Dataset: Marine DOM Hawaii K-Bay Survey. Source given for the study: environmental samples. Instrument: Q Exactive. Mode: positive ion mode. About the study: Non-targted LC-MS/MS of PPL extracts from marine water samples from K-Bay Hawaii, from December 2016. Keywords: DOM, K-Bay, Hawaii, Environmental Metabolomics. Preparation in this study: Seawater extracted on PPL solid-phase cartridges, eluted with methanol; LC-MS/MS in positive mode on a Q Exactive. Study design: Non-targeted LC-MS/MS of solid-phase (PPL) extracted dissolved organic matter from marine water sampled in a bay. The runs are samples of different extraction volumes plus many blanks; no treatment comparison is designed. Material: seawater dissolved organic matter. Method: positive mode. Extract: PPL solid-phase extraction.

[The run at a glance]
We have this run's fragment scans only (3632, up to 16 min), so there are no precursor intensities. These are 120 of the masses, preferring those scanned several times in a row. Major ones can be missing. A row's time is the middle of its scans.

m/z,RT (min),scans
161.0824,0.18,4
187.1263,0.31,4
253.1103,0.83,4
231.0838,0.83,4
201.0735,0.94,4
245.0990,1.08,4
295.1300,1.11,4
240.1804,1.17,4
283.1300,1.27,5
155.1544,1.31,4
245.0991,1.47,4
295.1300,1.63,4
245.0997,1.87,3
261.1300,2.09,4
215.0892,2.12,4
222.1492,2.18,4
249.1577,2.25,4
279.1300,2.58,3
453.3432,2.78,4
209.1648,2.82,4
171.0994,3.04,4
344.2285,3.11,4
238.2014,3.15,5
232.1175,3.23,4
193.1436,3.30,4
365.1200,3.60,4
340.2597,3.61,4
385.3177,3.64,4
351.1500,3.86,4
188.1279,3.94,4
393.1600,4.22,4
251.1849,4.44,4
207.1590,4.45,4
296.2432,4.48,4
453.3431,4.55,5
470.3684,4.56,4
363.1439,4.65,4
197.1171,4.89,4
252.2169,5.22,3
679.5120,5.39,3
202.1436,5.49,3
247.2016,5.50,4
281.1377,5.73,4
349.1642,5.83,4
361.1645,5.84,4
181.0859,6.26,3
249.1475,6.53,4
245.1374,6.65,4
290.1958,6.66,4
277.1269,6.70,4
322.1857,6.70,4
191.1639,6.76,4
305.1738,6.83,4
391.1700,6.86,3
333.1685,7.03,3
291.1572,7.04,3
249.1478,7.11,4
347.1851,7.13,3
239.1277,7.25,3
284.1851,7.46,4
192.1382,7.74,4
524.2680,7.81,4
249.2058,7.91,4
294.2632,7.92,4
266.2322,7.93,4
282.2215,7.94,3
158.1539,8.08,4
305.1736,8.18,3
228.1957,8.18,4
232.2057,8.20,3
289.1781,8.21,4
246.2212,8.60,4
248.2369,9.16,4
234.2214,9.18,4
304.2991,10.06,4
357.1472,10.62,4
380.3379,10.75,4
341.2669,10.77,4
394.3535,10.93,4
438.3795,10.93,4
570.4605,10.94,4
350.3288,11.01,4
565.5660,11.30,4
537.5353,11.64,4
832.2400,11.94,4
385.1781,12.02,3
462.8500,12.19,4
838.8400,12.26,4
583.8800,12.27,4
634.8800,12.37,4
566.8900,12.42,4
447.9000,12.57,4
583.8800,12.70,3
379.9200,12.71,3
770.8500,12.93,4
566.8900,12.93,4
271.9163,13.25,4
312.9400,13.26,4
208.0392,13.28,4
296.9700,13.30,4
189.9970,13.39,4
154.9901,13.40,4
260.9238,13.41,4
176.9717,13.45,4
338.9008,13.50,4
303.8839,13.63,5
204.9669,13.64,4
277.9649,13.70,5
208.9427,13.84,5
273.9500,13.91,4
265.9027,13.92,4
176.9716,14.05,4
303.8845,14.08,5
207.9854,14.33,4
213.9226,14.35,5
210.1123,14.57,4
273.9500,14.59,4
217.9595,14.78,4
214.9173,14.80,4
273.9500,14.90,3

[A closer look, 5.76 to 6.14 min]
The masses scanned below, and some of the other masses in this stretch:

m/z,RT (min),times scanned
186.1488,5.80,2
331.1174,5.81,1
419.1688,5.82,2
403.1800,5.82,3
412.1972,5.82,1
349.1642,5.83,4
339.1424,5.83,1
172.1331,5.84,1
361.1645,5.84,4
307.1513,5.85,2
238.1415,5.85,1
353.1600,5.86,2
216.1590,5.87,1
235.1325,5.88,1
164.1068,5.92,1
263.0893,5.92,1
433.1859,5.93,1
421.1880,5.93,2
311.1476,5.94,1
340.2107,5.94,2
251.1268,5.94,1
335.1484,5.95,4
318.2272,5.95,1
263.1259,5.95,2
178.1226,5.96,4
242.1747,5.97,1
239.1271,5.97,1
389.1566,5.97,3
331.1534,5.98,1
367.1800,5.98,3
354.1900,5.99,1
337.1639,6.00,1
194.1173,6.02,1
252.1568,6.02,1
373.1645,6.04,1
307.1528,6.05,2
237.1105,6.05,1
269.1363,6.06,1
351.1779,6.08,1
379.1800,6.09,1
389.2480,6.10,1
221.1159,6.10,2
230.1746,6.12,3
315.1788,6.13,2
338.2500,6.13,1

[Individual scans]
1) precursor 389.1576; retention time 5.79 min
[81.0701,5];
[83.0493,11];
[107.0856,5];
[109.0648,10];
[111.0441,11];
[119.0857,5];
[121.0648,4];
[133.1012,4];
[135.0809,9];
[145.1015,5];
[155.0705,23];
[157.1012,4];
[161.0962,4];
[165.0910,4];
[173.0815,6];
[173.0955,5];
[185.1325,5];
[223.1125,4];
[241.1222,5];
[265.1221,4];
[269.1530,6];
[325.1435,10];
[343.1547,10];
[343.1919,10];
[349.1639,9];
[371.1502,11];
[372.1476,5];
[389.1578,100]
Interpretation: [M+Na]+ of C19H26O7; best candidate, uncertain: Diacetoxyscirpenol, CC(=O)OCC12CCC(C)=CC1OC1C(O)C(OC(C)=O)C2(C)C12CO2. A better scan would help confirm this.
Annotated peaks:
- m/z 81.0701 C6H9+
- m/z 83.0493 C5H7O+
- m/z 107.0856 C8H11+
- m/z 109.0648 C7H9O+
- m/z 111.0441 C6H7O2+
- m/z 119.0857 C9H11+
- m/z 121.0648 C8H9O+
- m/z 133.1012 C10H13+
- m/z 135.0809 C9H11O+
- m/z 145.1015 C11H13+
- m/z 155.0705 C8H11O3+
- m/z 157.1012 C12H13+
- m/z 161.0962 C11H13O+
- m/z 165.0910 C10H13O2+
- m/z 173.0815 C8H13O4+
- m/z 173.0955 C12H13O+
- m/z 185.1325 C14H17+
- m/z 223.1125 C16H15O+
- m/z 241.1222 C16H17O2+
- m/z 265.1221 C18H17O2+
- m/z 325.1435 C18H22NaO4+ (CH2O2 + H2O lost)
- m/z 389.1578 precursor
Structure candidates for C19H26O7 [M+Na]+, most likely first:
- Diacetoxyscirpenol, CC(=O)OCC12CCC(C)=CC1OC1C(O)C(OC(C)=O)C2(C)C12CO2: 0.53
- CC(=O)OCC12CCC(C)=CC1OC1C3(O)OC(C)OC3C2(C)C12CO2: 0.03
- other: 0.44

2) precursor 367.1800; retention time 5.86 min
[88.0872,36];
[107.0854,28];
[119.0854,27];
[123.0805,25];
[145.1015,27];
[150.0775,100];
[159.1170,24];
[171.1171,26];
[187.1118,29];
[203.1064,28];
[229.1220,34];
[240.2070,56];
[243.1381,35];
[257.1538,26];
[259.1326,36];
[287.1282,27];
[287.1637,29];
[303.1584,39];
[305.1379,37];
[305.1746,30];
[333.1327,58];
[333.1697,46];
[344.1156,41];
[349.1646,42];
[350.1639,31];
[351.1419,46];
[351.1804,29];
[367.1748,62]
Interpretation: Reads as metal adduct ion.

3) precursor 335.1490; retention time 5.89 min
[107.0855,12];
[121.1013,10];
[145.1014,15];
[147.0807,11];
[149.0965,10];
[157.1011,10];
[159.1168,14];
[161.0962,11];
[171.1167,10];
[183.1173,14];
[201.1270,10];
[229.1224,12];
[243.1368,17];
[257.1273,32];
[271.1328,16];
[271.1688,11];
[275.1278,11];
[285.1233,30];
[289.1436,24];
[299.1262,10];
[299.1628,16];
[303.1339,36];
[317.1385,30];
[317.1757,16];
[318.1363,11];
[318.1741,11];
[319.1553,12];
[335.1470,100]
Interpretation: Ion C18H23O6+, likely [M+H]+ of C18H22O6; structure open.
Annotated peaks:
- m/z 107.0855 C8H11+
- m/z 121.1013 C9H13+
- m/z 145.1014 C11H13+
- m/z 147.0807 C10H11O+
- m/z 149.0965 C10H13O+
- m/z 157.1011 C12H13+
- m/z 159.1168 C12H15+
- m/z 161.0962 C11H13O+
- m/z 171.1167 C13H15+
- m/z 183.1173 C14H15+
- m/z 201.1270 C14H17O+
- m/z 229.1224 C15H17O2+
- m/z 243.1368 C16H19O2+ (C2H4O4 lost)
- m/z 271.1328 C17H19O3+ (CH2O2 + H2O lost)
- m/z 275.1278 C16H19O4+ (C2H4O2 lost)
- m/z 289.1436 C17H21O4+ (CH2O2 lost)
- m/z 299.1262 C18H19O4+ (2 H2O lost)
- m/z 317.1385 C18H21O5+ (H2O lost)
- m/z 335.1470 precursor

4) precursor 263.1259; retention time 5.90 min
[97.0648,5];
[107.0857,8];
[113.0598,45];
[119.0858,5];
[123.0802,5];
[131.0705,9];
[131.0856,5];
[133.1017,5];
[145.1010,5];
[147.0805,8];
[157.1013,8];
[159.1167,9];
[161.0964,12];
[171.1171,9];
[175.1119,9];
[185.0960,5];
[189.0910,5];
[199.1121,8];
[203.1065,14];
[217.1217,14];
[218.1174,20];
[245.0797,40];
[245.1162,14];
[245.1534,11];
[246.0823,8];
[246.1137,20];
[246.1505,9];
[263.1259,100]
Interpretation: Best ion formula, uncertain: C15H19O4+. A better scan would help confirm this.
Annotated peaks:
- m/z 97.0648 C6H9O+
- m/z 107.0857 C8H11+
- m/z 113.0598 C6H9O2+
- m/z 119.0858 C9H11+
- m/z 123.0802 C8H11O+
- m/z 131.0705 C6H11O3+
- m/z 131.0856 C10H11+
- m/z 133.1017 C10H13+
- m/z 145.1010 C11H13+
- m/z 147.0805 C10H11O+
- m/z 157.1013 C12H13+
- m/z 159.1167 C12H15+
- m/z 161.0964 C11H13O+
- m/z 171.1171 C13H15+ (C2H4O4 lost)
- m/z 175.1119 C12H15O+ (C3H4O3 lost)
- m/z 185.0960 C13H13O+ (C2H6O3 lost)
- m/z 189.0910 C12H13O2+ (C3H6O2 lost)
- m/z 199.1121 C14H15O+ (CH2O2 + H2O lost)
- m/z 203.1065 C13H15O2+ (C2H4O2 lost)
- m/z 217.1217 C14H17O2+ (CH2O2 lost)
- m/z 245.1162 C15H17O3+ (H2O lost)
- m/z 263.1259 precursor

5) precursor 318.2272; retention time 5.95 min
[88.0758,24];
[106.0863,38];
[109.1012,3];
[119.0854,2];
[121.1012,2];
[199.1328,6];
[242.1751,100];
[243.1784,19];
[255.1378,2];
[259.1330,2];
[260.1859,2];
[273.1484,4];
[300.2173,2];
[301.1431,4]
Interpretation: Best ion formula, uncertain: C16H32NO5+. The call may need more than this one scan.
Annotated peaks:
- m/z 88.0758 C4H10NO+
- m/z 106.0863 C4H12NO2+
- m/z 199.1328 C11H19O3+
- m/z 242.1751 C13H24NO3+ (C3H8O2 lost)

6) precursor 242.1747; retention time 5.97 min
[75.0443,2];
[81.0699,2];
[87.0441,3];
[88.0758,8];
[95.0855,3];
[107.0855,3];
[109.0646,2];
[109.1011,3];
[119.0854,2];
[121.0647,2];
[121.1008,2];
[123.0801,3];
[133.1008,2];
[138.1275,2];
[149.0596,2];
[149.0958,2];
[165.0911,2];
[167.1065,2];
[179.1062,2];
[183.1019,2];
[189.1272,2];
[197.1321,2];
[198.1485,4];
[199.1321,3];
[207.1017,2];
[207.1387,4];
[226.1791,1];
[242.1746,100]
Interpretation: The ion is C13H24NO3+. Another ion of the same compound would help confirm this.
Annotated peaks:
- m/z 75.0443 C3H7O2+
- m/z 81.0699 C6H9+
- m/z 87.0441 C4H7O2+
- m/z 88.0758 C4H10NO+
- m/z 95.0855 C7H11+
- m/z 107.0855 C8H11+
- m/z 109.0646 C7H9O+
- m/z 109.1011 C8H13+
- m/z 119.0854 C9H11+
- m/z 121.0647 C8H9O+
- m/z 121.1008 C9H13+
- m/z 123.0801 C8H11O+
- m/z 133.1008 C10H13+
- m/z 138.1275 C9H16N+
- m/z 149.0958 C10H13O+
- m/z 165.0911 C10H13O2+
- m/z 167.1065 C10H15O2+ (C3H9NO lost)
- m/z 179.1062 C11H15O2+
- m/z 183.1019 C10H15O3+ (C3H9N lost)
- m/z 189.1272 C13H17O+ (2 H2O + NH3 lost)
- m/z 198.1485 C11H20NO2+ (C2H4O lost)
- m/z 199.1321 C11H19O3+ (C2H5N lost)
- m/z 207.1387 C13H19O2+ (H2O + NH3 lost)
- m/z 242.1746 precursor

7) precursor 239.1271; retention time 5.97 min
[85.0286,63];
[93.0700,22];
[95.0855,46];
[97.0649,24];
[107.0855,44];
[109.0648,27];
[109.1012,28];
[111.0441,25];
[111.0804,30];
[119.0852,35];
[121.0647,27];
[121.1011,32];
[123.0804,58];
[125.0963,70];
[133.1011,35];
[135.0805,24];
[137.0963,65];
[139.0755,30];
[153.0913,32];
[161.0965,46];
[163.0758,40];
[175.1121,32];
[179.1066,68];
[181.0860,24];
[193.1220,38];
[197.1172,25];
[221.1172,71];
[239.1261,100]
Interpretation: Ion C13H19O4+, likely [M+H]+ of C13H18O4; structure open.
Annotated peaks:
- m/z 85.0286 C4H5O2+
- m/z 93.0700 C7H9+
- m/z 95.0855 C7H11+
- m/z 97.0649 C6H9O+
- m/z 107.0855 C8H11+
- m/z 109.0648 C7H9O+
- m/z 109.1012 C8H13+
- m/z 111.0441 C6H7O2+
- m/z 111.0804 C7H11O+
- m/z 119.0852 C9H11+
- m/z 121.0647 C8H9O+
- m/z 121.1011 C9H13+
- m/z 123.0804 C8H11O+
- m/z 125.0963 C8H13O+
- m/z 133.1011 C10H13+
- m/z 135.0805 C9H11O+
- m/z 137.0963 C9H13O+
- m/z 139.0755 C8H11O2+
- m/z 153.0913 C9H13O2+ (C4H6O2 lost)
- m/z 161.0965 C11H13O+ (C2H6O3 lost)
- m/z 163.0758 C10H11O2+ (C3H8O2 lost)
- m/z 175.1121 C12H15O+ (CH2O2 + H2O lost)
- m/z 179.1066 C11H15O2+ (C2H4O2 lost)
- m/z 181.0860 C10H13O3+ (C3H6O lost)
- m/z 193.1220 C12H17O2+ (CH2O2 lost)
- m/z 197.1172 C11H17O3+ (C2H2O lost)
- m/z 221.1172 C13H17O3+ (H2O lost)
- m/z 239.1261 precursor

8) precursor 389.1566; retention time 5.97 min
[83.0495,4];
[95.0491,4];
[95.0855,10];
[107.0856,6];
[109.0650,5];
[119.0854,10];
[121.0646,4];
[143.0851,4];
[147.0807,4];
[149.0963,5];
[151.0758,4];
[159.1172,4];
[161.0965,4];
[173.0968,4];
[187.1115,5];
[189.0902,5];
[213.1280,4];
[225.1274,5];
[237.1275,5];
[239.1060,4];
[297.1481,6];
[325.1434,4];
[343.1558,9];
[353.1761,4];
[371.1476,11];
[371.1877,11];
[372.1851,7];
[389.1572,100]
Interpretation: Best ion formula, uncertain: C21H25O7+. A better scan would help confirm this.
Annotated peaks:
- m/z 83.0495 C5H7O+
- m/z 95.0491 C6H7O+
- m/z 95.0855 C7H11+
- m/z 107.0856 C8H11+
- m/z 109.0650 C7H9O+
- m/z 119.0854 C9H11+
- m/z 121.0646 C8H9O+
- m/z 143.0851 C11H11+
- m/z 147.0807 C10H11O+
- m/z 149.0963 C10H13O+
- m/z 151.0758 C9H11O2+
- m/z 159.1172 C12H15+
- m/z 161.0965 C11H13O+
- m/z 173.0968 C12H13O+
- m/z 187.1115 C13H15O+
- m/z 189.0902 C12H13O2+
- m/z 213.1280 C15H17O+
- m/z 225.1274 C16H17O+
- m/z 237.1275 C17H17O+
- m/z 239.1060 C16H15O2+
- m/z 297.1481 C19H21O3+ (C2H4O4 lost)
- m/z 325.1434 C20H21O4+ (CH2O2 + H2O lost)
- m/z 343.1558 C20H23O5+ (CH2O2 lost)
- m/z 371.1476 C21H23O6+ (H2O lost)
- m/z 389.1572 precursor

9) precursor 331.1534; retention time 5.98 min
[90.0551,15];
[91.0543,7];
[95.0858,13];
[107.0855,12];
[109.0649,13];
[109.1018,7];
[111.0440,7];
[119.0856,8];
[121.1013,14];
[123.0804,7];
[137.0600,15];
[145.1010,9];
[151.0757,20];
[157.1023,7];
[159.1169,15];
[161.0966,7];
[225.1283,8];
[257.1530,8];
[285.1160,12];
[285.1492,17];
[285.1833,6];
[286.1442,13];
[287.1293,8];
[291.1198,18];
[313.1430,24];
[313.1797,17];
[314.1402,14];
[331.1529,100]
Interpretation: The ion is C19H23O5+.
Annotated peaks:
- m/z 91.0543 C7H7+
- m/z 95.0858 C7H11+
- m/z 107.0855 C8H11+
- m/z 109.0649 C7H9O+
- m/z 109.1018 C8H13+
- m/z 111.0440 C6H7O2+
- m/z 119.0856 C9H11+
- m/z 121.1013 C9H13+
- m/z 123.0804 C8H11O+
- m/z 137.0600 C8H9O2+
- m/z 145.1010 C11H13+
- m/z 151.0757 C9H11O2+
- m/z 157.1023 C12H13+
- m/z 159.1169 C12H15+
- m/z 161.0966 C11H13O+
- m/z 225.1283 C16H17O+
- m/z 257.1530 C17H21O2+ (C2H2O3 lost)
- m/z 285.1492 C18H21O3+ (CH2O2 lost)
- m/z 287.1293 C17H19O4+ (C2H4O lost)
- m/z 313.1430 C19H21O4+ (H2O lost)
- m/z 331.1529 precursor
Structure candidates for C19H24O6 [M+H-H2O]+, most likely first:
- Eurycomalactone, CC1=CC(=O)C(O)C2(C)C1CC(=O)C1(C)C3C(=O)OC(C3C)C(O)C12: 0.18
- other: 0.82

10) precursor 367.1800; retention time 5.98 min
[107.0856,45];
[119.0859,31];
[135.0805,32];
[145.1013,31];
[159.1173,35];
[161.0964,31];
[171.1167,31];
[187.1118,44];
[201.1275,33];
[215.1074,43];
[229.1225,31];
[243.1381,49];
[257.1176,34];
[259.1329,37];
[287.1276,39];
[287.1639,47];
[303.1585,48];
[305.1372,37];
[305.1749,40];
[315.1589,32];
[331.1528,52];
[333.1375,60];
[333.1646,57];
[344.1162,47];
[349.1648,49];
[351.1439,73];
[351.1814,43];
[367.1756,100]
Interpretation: Reads as metal adduct ion.

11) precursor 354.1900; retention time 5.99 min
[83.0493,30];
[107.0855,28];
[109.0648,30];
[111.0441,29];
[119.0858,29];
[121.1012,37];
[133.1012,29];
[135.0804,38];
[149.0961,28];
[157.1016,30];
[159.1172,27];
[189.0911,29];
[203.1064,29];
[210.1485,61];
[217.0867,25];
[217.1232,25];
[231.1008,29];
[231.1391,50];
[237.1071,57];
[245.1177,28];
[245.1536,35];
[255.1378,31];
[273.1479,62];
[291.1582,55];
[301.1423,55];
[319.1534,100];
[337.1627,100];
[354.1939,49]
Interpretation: The ion is C18H28NO6+.
Annotated peaks:
- m/z 83.0493 C5H7O+
- m/z 107.0855 C8H11+
- m/z 109.0648 C7H9O+
- m/z 111.0441 C6H7O2+
- m/z 119.0858 C9H11+
- m/z 121.1012 C9H13+
- m/z 133.1012 C10H13+
- m/z 135.0804 C9H11O+
- m/z 149.0961 C10H13O+
- m/z 157.1016 C12H13+
- m/z 159.1172 C12H15+
- m/z 189.0911 C12H13O2+
- m/z 203.1064 C13H15O2+
- m/z 210.1485 C12H20NO2+
- m/z 217.1232 C14H17O2+
- m/z 231.1391 C15H19O2+
- m/z 245.1177 C15H17O3+
- m/z 245.1536 C16H21O2+
- m/z 255.1378 C17H19O2+
- m/z 273.1479 C17H21O3+
- m/z 291.1582 C17H23O4+ (CH5NO2 lost)
- m/z 301.1423 C18H21O4+ (2 H2O + NH3 lost)
- m/z 319.1534 C18H23O5+ (H2O + NH3 lost)
- m/z 337.1627 C18H25O6+ (NH3 lost)
- m/z 354.1939 precursor

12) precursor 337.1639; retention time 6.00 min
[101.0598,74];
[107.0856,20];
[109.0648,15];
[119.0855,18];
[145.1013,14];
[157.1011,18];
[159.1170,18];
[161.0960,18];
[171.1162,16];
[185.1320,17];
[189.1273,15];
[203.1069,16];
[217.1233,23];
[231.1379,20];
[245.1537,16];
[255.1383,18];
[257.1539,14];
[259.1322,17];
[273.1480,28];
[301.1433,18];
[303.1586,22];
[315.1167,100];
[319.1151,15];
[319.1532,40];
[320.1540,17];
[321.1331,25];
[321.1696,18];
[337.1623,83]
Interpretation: Ion C18H25O6+, likely [M+H]+ of C18H24O6; structure open.
Annotated peaks:
- m/z 101.0598 C5H9O2+
- m/z 107.0856 C8H11+
- m/z 109.0648 C7H9O+
- m/z 119.0855 C9H11+
- m/z 145.1013 C11H13+
- m/z 157.1011 C12H13+
- m/z 159.1170 C12H15+
- m/z 161.0960 C11H13O+
- m/z 171.1162 C13H15+
- m/z 185.1320 C14H17+
- m/z 189.1273 C13H17O+
- m/z 203.1069 C13H15O2+
- m/z 217.1233 C14H17O2+
- m/z 231.1379 C15H19O2+
- m/z 245.1537 C16H21O2+ (C2H4O4 lost)
- m/z 255.1383 C17H19O2+
- m/z 257.1539 C17H21O2+ (CH4O4 lost)
- m/z 259.1322 C16H19O3+ (C2H6O3 lost)
- m/z 273.1480 C17H21O3+ (CH2O2 + H2O lost)
- m/z 301.1433 C18H21O4+ (2 H2O lost)
- m/z 319.1532 C18H23O5+ (H2O lost)
- m/z 321.1331 C17H21O6+ (CH4 lost)
- m/z 337.1623 precursor

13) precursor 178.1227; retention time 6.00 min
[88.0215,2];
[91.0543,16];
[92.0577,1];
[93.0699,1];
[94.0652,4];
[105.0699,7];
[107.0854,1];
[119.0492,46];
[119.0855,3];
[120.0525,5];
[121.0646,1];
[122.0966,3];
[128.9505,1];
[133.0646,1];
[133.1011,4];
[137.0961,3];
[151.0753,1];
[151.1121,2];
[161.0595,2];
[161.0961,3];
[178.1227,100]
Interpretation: The ion is C11H16NO+.
Annotated peaks:
- m/z 91.0543 C7H7+ (C4H9NO lost)
- m/z 94.0652 C6H8N+ (C5H8O lost)
- m/z 105.0699 C8H9+ (C3H7NO lost)
- m/z 119.0492 C8H7O+ (C3H9N lost)
- m/z 119.0855 C9H11+ (C2H5NO lost)
- m/z 122.0966 C8H12N+ (C3H4O lost)
- m/z 133.1011 C10H13+ (CH3NO lost)
- m/z 137.0961 C9H13O+ (C2H3N lost)
- m/z 151.1121 C10H15O+ (HCN lost)
- m/z 161.0961 C11H13O+ (NH3 lost)
- m/z 178.1227 precursor

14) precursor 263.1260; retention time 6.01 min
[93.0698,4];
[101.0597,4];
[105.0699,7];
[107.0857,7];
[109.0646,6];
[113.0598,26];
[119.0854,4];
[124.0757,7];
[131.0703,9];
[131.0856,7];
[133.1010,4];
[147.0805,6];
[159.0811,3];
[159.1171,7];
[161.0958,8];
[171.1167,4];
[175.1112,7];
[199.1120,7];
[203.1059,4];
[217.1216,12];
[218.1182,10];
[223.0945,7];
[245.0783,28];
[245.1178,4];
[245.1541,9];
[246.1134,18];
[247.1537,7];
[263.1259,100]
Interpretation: Ion C15H19O4+, likely [M+H]+ of C15H18O4; structure open. A better scan would help confirm this.
Annotated peaks:
- m/z 93.0698 C7H9+
- m/z 101.0597 C5H9O2+
- m/z 105.0699 C8H9+
- m/z 107.0857 C8H11+
- m/z 109.0646 C7H9O+
- m/z 113.0598 C6H9O2+
- m/z 119.0854 C9H11+
- m/z 131.0703 C6H11O3+
- m/z 131.0856 C10H11+
- m/z 133.1010 C10H13+
- m/z 147.0805 C10H11O+
- m/z 159.0811 C11H11O+
- m/z 159.1171 C12H15+
- m/z 161.0958 C11H13O+
- m/z 171.1167 C13H15+ (C2H4O4 lost)
- m/z 175.1112 C12H15O+ (C3H4O3 lost)
- m/z 199.1120 C14H15O+ (CH2O2 + H2O lost)
- m/z 203.1059 C13H15O2+ (C2H4O2 lost)
- m/z 217.1216 C14H17O2+ (CH2O2 lost)
- m/z 245.1178 C15H17O3+ (H2O lost)
- m/z 263.1259 precursor

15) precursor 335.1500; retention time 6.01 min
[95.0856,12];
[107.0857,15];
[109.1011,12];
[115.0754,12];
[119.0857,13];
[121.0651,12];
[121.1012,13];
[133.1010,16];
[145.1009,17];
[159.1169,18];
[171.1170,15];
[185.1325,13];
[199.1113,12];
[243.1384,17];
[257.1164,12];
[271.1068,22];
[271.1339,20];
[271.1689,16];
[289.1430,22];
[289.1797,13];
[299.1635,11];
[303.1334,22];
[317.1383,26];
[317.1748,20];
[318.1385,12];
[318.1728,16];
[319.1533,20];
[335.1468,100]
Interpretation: Ion C18H23O6+, likely [M+H]+ of C18H22O6; structure open.
Annotated peaks:
- m/z 95.0856 C7H11+
- m/z 107.0857 C8H11+
- m/z 109.1011 C8H13+
- m/z 115.0754 C6H11O2+
- m/z 119.0857 C9H11+
- m/z 121.0651 C8H9O+
- m/z 121.1012 C9H13+
- m/z 133.1010 C10H13+
- m/z 145.1009 C11H13+
- m/z 159.1169 C12H15+
- m/z 171.1170 C13H15+
- m/z 185.1325 C14H17+
- m/z 199.1113 C14H15O+
- m/z 243.1384 C16H19O2+ (C2H4O4 lost)
- m/z 257.1164 C16H17O3+ (C2H6O3 lost)
- m/z 271.1339 C17H19O3+ (CH2O2 + H2O lost)
- m/z 289.1430 C17H21O4+ (CH2O2 lost)
- m/z 317.1383 C18H21O5+ (H2O lost)
- m/z 335.1468 precursor

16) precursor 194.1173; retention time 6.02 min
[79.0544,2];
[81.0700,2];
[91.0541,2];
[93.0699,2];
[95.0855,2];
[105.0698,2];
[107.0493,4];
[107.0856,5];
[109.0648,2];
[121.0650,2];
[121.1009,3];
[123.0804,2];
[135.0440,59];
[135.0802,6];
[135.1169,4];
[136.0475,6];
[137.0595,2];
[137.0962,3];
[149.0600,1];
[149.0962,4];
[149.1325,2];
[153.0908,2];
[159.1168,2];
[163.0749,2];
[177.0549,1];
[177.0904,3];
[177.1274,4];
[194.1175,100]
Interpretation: The ion is C11H16NO2+.
Annotated peaks:
- m/z 93.0699 C7H9+
- m/z 107.0493 C7H7O+ (C4H9NO lost)
- m/z 107.0856 C8H11+ (C3H5NO2 lost)
- m/z 121.0650 C8H9O+ (C3H7NO lost)
- m/z 121.1009 C9H13+ (C2H3NO2 lost)
- m/z 135.0440 C8H7O2+ (C3H9N lost)
- m/z 135.0802 C9H11O+ (C2H5NO lost)
- m/z 135.1169 C10H15+ (CHNO2 lost)
- m/z 137.0962 C9H13O+ (C2H3NO lost)
- m/z 149.0962 C10H13O+ (CH3NO lost)
- m/z 177.0904 C11H13O2+ (NH3 lost)
- m/z 194.1175 precursor

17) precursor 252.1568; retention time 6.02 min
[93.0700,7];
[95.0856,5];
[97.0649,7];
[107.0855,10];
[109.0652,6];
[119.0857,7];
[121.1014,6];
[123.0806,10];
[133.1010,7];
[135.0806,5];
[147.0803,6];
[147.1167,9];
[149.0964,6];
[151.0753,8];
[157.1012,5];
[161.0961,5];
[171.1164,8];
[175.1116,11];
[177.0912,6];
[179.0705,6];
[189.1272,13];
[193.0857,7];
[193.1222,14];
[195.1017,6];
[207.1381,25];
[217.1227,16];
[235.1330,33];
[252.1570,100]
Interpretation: The ion is C12H23NNaO3+. Another ion of the same compound would help confirm this.
Annotated peaks:
- m/z 93.0700 C7H9+
- m/z 95.0856 C7H11+
- m/z 97.0649 C6H9O+
- m/z 107.0855 C8H11+
- m/z 109.0652 C7H9O+
- m/z 119.0857 C9H11+
- m/z 121.1014 C9H13+
- m/z 123.0806 C8H11O+
- m/z 133.1010 C10H13+
- m/z 135.0806 C9H11O+
- m/z 147.0803 C10H11O+
- m/z 147.1167 C11H15+
- m/z 149.0964 C10H13O+
- m/z 151.0753 C9H11O2+
- m/z 157.1012 C12H13+
- m/z 161.0961 C11H13O+
- m/z 175.1116 C12H15O+
- m/z 193.1222 C12H17O2+
- m/z 252.1570 precursor

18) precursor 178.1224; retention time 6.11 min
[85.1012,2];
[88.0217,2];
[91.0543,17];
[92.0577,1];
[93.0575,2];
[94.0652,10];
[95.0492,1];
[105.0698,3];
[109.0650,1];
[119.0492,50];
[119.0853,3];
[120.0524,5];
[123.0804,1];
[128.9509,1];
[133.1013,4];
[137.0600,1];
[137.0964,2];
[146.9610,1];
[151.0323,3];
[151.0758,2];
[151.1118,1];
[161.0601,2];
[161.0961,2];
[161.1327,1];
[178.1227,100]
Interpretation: The ion is C11H16NO+.
Annotated peaks:
- m/z 91.0543 C7H7+ (C4H9NO lost)
- m/z 94.0652 C6H8N+ (C5H8O lost)
- m/z 105.0698 C8H9+ (C3H7NO lost)
- m/z 119.0492 C8H7O+ (C3H9N lost)
- m/z 119.0853 C9H11+ (C2H5NO lost)
- m/z 133.1013 C10H13+ (CH3NO lost)
- m/z 178.1227 precursor
Structure candidates, most likely first:
- (2-formylphenyl)methyl-trimethylazanium, C[N+](C)(C)Cc1ccccc1C=O as [M]+: 0.20
- trimethyl-(4-methylbenzoyl)azanium, Cc1ccc(C(=O)[N+](C)(C)C)cc1 as [M]+: 0.15
- 3-methyl-N-propylbenzamide, CCCNC(=O)c1cccc(C)c1 as [M+H]+: 0.03
- other: 0.62

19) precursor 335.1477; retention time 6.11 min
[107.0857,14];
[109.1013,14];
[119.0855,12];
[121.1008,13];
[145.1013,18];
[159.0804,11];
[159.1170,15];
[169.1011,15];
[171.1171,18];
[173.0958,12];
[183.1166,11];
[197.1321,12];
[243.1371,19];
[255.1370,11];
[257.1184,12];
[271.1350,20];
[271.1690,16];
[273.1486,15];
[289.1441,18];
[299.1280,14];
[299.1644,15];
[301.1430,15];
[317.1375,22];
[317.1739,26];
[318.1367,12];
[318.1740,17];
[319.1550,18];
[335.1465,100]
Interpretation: Best ion formula, uncertain: C18H23O6+.
Annotated peaks:
- m/z 107.0857 C8H11+
- m/z 109.1013 C8H13+
- m/z 119.0855 C9H11+
- m/z 121.1008 C9H13+
- m/z 145.1013 C11H13+
- m/z 159.0804 C11H11O+
- m/z 159.1170 C12H15+
- m/z 169.1011 C13H13+
- m/z 171.1171 C13H15+
- m/z 173.0958 C12H13O+
- m/z 183.1166 C14H15+
- m/z 197.1321 C15H17+
- m/z 243.1371 C16H19O2+ (C2H4O4 lost)
- m/z 255.1370 C17H19O2+ (CH4O4 lost)
- m/z 257.1184 C16H17O3+ (C2H6O3 lost)
- m/z 273.1486 C17H21O3+ (CH2O3 lost)
- m/z 289.1441 C17H21O4+ (CH2O2 lost)
- m/z 299.1280 C18H19O4+ (2 H2O lost)
- m/z 317.1375 C18H21O5+ (H2O lost)
- m/z 335.1465 precursor

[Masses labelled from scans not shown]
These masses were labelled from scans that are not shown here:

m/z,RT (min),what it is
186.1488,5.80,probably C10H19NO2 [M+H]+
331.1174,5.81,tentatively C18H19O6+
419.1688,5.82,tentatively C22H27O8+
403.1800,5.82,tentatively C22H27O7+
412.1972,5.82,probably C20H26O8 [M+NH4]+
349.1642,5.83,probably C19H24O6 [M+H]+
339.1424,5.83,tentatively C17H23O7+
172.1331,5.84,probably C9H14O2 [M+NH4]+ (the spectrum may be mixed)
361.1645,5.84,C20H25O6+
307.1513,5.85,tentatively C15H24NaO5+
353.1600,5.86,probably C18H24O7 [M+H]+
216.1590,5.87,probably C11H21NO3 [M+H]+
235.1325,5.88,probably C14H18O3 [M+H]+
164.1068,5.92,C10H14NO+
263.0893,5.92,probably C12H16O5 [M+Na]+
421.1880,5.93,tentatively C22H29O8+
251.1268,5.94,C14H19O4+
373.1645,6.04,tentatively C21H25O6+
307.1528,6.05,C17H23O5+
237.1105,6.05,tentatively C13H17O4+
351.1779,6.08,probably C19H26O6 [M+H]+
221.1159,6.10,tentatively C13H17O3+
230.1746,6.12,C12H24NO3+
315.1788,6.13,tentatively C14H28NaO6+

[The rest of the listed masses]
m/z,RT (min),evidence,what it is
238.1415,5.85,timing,probably [M+Na]+ of the molecule that gives 216.1590 (C11H21NO3)
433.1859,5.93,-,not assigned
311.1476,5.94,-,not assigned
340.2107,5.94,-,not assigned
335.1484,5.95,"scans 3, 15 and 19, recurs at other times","probably C18H22O6 [M+H]+ (perhaps background, or a peak's tail)"
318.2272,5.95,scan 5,tentatively C16H32NO5+
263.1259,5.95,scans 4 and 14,probably C15H18O4 [M+H]+
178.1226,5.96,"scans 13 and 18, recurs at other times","C11H16NO+ (perhaps background, or a peak's tail)"
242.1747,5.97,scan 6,probably C13H24NO3+
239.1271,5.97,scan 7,probably C13H18O4 [M+H]+
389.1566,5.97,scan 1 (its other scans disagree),"tentatively Diacetoxyscirpenol, C19H26O7 [M+Na]+"
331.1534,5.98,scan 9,C19H23O5+
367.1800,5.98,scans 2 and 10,probably a metal adduct ion
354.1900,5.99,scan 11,C18H28NO6+
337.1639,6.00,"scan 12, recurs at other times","probably C18H24O6 [M+H]+ (perhaps background, or a peak's tail)"
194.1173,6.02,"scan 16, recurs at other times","C11H16NO2+ (perhaps background, or a peak's tail)"
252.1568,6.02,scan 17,probably C12H23NNaO3+
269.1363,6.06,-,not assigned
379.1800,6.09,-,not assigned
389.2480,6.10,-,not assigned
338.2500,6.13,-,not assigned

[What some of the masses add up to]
- At 5.87 min, 2 masses probably come from one molecule, C11H21NO3: 216.1590 [M+H]+ and 238.1415 [M+Na]+.